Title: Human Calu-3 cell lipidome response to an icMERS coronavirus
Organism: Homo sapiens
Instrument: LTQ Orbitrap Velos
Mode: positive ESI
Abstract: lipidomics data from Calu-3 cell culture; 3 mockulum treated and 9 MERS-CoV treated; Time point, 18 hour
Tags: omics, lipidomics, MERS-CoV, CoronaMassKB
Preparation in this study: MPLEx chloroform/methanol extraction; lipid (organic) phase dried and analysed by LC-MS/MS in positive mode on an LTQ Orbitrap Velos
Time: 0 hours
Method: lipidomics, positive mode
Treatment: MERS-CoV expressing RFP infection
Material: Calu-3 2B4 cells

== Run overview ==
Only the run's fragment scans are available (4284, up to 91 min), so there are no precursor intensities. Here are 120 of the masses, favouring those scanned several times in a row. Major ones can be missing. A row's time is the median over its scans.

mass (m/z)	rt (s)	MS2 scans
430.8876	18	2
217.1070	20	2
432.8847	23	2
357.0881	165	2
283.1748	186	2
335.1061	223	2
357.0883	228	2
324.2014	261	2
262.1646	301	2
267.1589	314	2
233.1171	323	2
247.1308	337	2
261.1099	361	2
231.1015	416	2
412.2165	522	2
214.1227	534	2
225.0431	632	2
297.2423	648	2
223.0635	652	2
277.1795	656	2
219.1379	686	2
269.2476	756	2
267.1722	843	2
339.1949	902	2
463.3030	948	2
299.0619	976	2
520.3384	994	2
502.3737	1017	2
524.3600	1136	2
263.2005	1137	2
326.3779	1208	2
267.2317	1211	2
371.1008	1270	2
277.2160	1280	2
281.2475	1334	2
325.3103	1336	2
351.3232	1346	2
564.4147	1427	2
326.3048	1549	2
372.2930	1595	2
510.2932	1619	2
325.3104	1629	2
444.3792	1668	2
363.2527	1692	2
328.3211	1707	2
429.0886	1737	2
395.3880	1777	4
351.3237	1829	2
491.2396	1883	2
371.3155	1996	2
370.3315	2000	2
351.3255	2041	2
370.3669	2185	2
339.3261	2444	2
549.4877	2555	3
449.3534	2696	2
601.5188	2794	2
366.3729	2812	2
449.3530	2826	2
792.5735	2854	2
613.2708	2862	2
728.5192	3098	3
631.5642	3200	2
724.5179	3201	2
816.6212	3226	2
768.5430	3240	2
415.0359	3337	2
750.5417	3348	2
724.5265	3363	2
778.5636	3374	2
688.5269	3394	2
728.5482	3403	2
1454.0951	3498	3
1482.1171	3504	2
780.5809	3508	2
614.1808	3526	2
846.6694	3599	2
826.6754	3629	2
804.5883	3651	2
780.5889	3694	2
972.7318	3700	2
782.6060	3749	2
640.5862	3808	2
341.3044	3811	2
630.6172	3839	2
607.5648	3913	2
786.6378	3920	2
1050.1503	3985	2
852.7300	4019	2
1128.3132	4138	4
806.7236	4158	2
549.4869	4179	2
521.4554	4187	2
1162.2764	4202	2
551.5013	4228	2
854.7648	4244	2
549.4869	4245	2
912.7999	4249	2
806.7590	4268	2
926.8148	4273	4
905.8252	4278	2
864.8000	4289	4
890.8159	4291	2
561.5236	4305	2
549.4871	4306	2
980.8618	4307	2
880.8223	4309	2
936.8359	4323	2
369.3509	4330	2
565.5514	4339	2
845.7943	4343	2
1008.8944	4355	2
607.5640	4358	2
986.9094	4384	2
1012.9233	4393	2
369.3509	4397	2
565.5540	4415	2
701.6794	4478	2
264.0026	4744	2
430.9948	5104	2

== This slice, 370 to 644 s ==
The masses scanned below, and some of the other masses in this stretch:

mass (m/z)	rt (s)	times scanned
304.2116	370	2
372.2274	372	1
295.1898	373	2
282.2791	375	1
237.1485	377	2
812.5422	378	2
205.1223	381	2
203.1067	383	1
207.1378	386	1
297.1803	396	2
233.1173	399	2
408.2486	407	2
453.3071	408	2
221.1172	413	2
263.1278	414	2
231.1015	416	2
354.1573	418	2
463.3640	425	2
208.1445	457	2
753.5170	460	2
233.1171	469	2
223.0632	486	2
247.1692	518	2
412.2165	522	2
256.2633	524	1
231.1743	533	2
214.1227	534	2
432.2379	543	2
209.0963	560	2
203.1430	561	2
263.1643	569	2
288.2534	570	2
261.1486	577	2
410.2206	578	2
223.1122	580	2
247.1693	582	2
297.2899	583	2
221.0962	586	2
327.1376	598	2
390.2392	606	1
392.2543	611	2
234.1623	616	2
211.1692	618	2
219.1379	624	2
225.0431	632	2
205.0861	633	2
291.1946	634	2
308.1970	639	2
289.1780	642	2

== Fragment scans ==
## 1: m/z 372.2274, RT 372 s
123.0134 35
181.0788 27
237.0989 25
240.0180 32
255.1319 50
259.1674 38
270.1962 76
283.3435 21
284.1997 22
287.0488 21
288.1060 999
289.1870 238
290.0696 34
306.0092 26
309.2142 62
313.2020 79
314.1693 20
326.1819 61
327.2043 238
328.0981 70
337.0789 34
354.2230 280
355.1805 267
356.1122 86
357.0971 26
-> Ion formula C21H30N3O3+; adduct and structure open. A better scan would help confirm this. Much of the strong signal is not assigned to this ion.

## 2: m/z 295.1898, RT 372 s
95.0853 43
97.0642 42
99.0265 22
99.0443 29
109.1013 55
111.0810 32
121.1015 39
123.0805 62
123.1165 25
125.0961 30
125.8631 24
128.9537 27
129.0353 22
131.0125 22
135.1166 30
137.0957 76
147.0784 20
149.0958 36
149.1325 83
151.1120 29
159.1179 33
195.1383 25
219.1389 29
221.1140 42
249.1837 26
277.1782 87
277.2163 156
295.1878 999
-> Losses from the precursor: CH2O2 to 249.1837, C6H10O4 to 149.1325. By mass alone: 151.1120 C10H15O+, 149.1325 C11H17+, 149.0958 C10H13O+, 135.1166 C10H15+, 125.0961 C8H13O+, 123.1165 C9H15+, 123.0805 C8H11O+, 121.1015 C9H13+, 111.0810 C7H11O+, 109.1013 C8H13+, 99.0443 C5H7O2+, 95.0853 C7H11+. No formula scored well. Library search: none.

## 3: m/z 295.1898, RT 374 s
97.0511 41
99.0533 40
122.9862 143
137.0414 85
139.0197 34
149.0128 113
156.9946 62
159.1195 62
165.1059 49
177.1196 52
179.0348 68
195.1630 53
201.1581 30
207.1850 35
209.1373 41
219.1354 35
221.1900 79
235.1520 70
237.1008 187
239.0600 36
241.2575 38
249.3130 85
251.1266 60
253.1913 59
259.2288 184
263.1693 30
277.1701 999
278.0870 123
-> Ion formula C17H27O4+; adduct and structure open. A better scan would help confirm this. Much of the strong signal is not assigned to this ion.

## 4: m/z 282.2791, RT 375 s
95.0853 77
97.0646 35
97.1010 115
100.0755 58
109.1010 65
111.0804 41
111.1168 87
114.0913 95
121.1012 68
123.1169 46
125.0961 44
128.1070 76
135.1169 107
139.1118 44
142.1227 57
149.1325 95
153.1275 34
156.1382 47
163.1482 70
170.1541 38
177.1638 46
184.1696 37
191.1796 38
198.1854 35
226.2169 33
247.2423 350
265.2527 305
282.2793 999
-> Tentatively the lipid FA 18:1 amide (C18H35NO, [M+H]+).
Peak assignments:
- 282.2793: C18H36NO+ precursor
- 265.2527: C18H33O+ loss of NH3
- 247.2423: C18H31+ loss of H2O + NH3
- 226.2169: C14H28NO+ loss of C4H8
- 198.1854: C12H24NO+ loss of C6H12
- 184.1696: C11H22NO+ loss of C7H14
- 170.1541: C10H20NO+
- 156.1382: C9H18NO+
- 153.1275: C10H17O+
- 149.1325: C11H17+
- 142.1227: C8H16NO+
- 139.1118: C9H15O+
- 135.1169: C10H15+
- 128.1070: C7H14NO+
- 125.0961: C8H13O+
- 123.1169: C9H15+
- 121.1012: C9H13+
- 114.0913: C6H12NO+
- 111.1168: C8H15+
- 111.0804: C7H11O+
- 109.1010: C8H13+
- 100.0755: C5H10NO+
- 97.1010: C7H13+
- 97.0646: C6H9O+
- 95.0853: C7H11+

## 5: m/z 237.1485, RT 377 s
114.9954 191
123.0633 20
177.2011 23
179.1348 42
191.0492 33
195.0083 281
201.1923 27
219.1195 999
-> Ion formula C14H21O3+; adduct and structure open. A better scan would help confirm this. Much of the strong signal is not assigned to this ion.

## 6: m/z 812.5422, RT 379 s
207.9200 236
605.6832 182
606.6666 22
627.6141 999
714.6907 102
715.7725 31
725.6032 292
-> Best ion formula, uncertain: C44H79NO10P+. A better scan would help confirm this. Much of the strong signal is not assigned to this ion.

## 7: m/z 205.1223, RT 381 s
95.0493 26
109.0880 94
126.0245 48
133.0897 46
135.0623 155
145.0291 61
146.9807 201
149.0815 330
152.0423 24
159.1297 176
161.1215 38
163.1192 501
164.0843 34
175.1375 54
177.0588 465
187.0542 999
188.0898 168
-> Ion formula C13H17O2+; adduct and structure open. A better scan would help confirm this. Much of the strong signal is not assigned to this ion.

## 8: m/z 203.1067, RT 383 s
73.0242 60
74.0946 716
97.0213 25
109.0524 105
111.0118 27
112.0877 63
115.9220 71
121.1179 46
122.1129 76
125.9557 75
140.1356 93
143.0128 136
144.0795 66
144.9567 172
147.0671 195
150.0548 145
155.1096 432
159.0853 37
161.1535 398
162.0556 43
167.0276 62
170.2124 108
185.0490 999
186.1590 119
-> Best ion formula, uncertain: C13H15O2+. This ion alone may not settle the call. Much of the strong signal is not assigned to this ion.

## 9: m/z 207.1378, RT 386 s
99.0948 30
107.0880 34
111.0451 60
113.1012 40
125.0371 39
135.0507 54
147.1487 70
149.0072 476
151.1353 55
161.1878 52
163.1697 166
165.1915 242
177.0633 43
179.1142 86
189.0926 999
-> Ion formula C13H19O2+; adduct and structure open. A better scan would help confirm this. Much of the strong signal is not assigned to this ion.

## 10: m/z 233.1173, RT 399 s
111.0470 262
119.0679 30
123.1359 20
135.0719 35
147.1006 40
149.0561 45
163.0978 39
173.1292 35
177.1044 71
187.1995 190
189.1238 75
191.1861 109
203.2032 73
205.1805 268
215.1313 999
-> Ion formula C14H17O3+; adduct and structure open. A better scan would help confirm this. Much of the strong signal is not assigned to this ion.

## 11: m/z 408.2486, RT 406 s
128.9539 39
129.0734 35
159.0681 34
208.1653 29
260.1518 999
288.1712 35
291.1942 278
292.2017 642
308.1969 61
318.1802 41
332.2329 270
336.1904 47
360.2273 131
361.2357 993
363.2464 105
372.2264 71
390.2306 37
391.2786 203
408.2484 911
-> Formula candidates: C21H34N3O5+, score 0.55. Top candidate: [M+H]+ of C21H33N3O5. Assuming C21H34N3O5+: fragments: 360.2273 C20H30N3O3+, 336.1904 C17H26N3O4+, 332.2329 C19H30N3O2+, 318.1802 C17H24N3O3+, 308.1969 C16H26N3O3+, 292.2017 C16H26N3O2+. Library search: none.

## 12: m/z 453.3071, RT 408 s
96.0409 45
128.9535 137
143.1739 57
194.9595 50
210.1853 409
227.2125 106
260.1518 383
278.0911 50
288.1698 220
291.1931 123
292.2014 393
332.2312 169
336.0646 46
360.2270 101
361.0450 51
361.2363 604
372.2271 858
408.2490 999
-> Losses from the precursor: C2H7N to 408.2490. Formula candidates: C23H41N4O5+, score 0.32. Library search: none.

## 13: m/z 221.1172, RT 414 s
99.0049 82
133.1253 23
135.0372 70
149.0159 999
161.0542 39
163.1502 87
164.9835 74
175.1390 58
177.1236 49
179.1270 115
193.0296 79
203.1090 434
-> Ion formula C13H17O3+; adduct and structure open. A better scan would help confirm this. Much of the strong signal is not assigned to this ion.

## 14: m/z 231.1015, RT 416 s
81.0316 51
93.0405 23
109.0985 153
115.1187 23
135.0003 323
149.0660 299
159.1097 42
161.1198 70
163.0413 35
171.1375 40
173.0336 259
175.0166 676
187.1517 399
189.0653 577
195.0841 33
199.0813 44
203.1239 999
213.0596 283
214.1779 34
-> Ion formula C14H15O3+; adduct and structure open. A better scan would help confirm this. Much of the strong signal is not assigned to this ion.

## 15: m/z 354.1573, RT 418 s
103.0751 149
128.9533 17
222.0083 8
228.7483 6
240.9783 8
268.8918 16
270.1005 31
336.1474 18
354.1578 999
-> Losses from the precursor: H2O to 336.1474. By mass alone: 103.0751 C5H11O2+. Formula candidates: C17H25ClN3O3+, score 0.21. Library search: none.

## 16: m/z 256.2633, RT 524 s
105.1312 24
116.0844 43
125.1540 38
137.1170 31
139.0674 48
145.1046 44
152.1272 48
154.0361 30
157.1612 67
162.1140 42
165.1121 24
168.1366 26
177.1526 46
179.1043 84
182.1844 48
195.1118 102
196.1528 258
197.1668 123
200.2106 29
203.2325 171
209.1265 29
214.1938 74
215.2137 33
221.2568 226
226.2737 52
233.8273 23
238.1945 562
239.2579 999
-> Best ion formula, uncertain: C16H34NO+. Much of the strong signal is not assigned to this ion.

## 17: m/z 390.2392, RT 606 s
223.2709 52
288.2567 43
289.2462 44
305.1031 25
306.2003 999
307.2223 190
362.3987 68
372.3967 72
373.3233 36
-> Best ion formula, uncertain: C21H32N3O4+. A better scan would help confirm this. Much of the strong signal is not assigned to this ion.

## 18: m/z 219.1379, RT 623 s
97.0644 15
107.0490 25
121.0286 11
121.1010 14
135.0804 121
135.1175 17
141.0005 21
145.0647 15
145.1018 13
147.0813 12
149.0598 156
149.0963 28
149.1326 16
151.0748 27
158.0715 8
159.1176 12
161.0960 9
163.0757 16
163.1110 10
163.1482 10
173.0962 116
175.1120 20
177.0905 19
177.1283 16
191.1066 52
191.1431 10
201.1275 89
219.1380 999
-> Ion formula C14H19O2+; adduct and structure open.
Peak assignments:
- 219.1380: C14H19O2+ precursor
- 201.1275: C14H17O+ loss of H2O
- 191.1431: C13H19O+ loss of CO
- 191.1066: C12H15O2+ loss of C2H4
- 177.1283: C12H17O+ loss of C2H2O
- 177.0905: C11H13O2+ loss of C3H6
- 175.1120: C12H15O+ loss of C2H4O
- 173.0962: C12H13O+ loss of C2H6O
- 163.1482: C12H19+ loss of C2O2
- 163.1110: C11H15O+ loss of C3H4O
- 163.0757: C10H11O2+ loss of C4H8
- 161.0960: C11H13O+ loss of C3H6O
- 159.1176: C12H15+ loss of C2H4O2
- 151.0748: C9H11O2+ loss of C5H8
- 149.1326: C11H17+ loss of C3H2O2
- 149.0963: C10H13O+ loss of C4H6O
- 149.0598: C9H9O2+ loss of C5H10
- 147.0813: C10H11O+ loss of C4H8O
- 145.1018: C11H13+ loss of C3H6O2
- 145.0647: C10H9O+ loss of C4H10O
- 135.1175: C10H15+ loss of C4H4O2
- 135.0804: C9H11O+ loss of C5H8O
- 121.1010: C9H13+ loss of C5H6O2
- 121.0286: C7H5O2+ loss of C7H14
- 107.0490: C7H7O+
- 97.0644: C6H9O+

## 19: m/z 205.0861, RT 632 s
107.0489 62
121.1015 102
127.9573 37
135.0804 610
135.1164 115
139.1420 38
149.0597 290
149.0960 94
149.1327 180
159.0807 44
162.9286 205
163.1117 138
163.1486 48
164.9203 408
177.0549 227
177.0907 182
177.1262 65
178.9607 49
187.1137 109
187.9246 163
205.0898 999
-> Losses from the precursor: CO to 177.0907, C2H4 to 177.0549. By mass alone: 149.0960 C10H13O+, 135.0804 C9H11O+, 107.0489 C7H7O+. No formula scored well. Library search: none.

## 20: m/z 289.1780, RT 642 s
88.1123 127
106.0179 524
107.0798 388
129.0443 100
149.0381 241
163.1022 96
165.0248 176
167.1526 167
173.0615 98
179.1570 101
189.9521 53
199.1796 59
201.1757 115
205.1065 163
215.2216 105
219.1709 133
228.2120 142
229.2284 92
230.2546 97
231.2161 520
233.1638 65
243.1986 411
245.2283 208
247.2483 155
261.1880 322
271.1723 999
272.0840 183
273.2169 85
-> Best ion formula, uncertain: C18H25O3+. A better scan would help confirm this. Much of the strong signal is not assigned to this ion.

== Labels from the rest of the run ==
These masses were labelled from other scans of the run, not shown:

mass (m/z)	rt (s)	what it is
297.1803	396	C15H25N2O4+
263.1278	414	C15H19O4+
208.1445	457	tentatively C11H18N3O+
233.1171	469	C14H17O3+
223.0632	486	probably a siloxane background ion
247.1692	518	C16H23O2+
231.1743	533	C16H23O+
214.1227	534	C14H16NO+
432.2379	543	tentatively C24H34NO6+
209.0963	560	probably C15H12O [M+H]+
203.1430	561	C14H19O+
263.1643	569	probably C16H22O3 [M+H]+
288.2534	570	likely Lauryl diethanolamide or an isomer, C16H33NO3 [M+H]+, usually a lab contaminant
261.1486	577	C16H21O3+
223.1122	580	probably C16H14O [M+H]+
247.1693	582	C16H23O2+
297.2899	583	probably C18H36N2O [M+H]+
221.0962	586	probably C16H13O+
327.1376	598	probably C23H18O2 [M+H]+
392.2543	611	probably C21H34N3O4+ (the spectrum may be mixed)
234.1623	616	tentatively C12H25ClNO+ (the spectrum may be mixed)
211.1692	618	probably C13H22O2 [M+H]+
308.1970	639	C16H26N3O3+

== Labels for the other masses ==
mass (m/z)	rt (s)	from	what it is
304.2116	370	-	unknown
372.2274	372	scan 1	probably C21H30N3O3+ (the spectrum may be mixed)
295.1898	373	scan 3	probably C17H27O4+ (the spectrum may be mixed)
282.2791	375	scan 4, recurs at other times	tentatively FA 18:1 amide, C18H35NO [M+H]+, usually a lab contaminant (perhaps background, or a peak's tail)
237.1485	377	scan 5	probably C14H21O3+ (the spectrum may be mixed)
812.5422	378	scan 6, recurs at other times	tentatively C44H79NO10P+ (the spectrum may be mixed) (perhaps background, or a peak's tail)
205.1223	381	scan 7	probably C13H17O2+ (the spectrum may be mixed)
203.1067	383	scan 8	tentatively C13H15O2+ (the spectrum may be mixed)
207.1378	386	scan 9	probably C13H19O2+ (the spectrum may be mixed)
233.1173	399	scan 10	probably C14H17O3+ (the spectrum may be mixed)
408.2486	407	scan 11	unknown
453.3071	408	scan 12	unknown
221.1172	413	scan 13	probably C13H17O3+ (the spectrum may be mixed)
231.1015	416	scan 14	probably C14H15O3+ (the spectrum may be mixed)
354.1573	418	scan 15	unknown
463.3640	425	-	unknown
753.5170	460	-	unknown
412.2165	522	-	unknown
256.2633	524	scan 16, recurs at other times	tentatively C16H34NO+ (the spectrum may be mixed) (perhaps background, or a peak's tail)
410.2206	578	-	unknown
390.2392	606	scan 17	tentatively C21H32N3O4+ (the spectrum may be mixed)
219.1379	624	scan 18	C14H19O2+
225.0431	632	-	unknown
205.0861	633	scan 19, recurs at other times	unknown (perhaps background, or a peak's tail)
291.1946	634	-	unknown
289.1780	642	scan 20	tentatively C18H25O3+ (the spectrum may be mixed)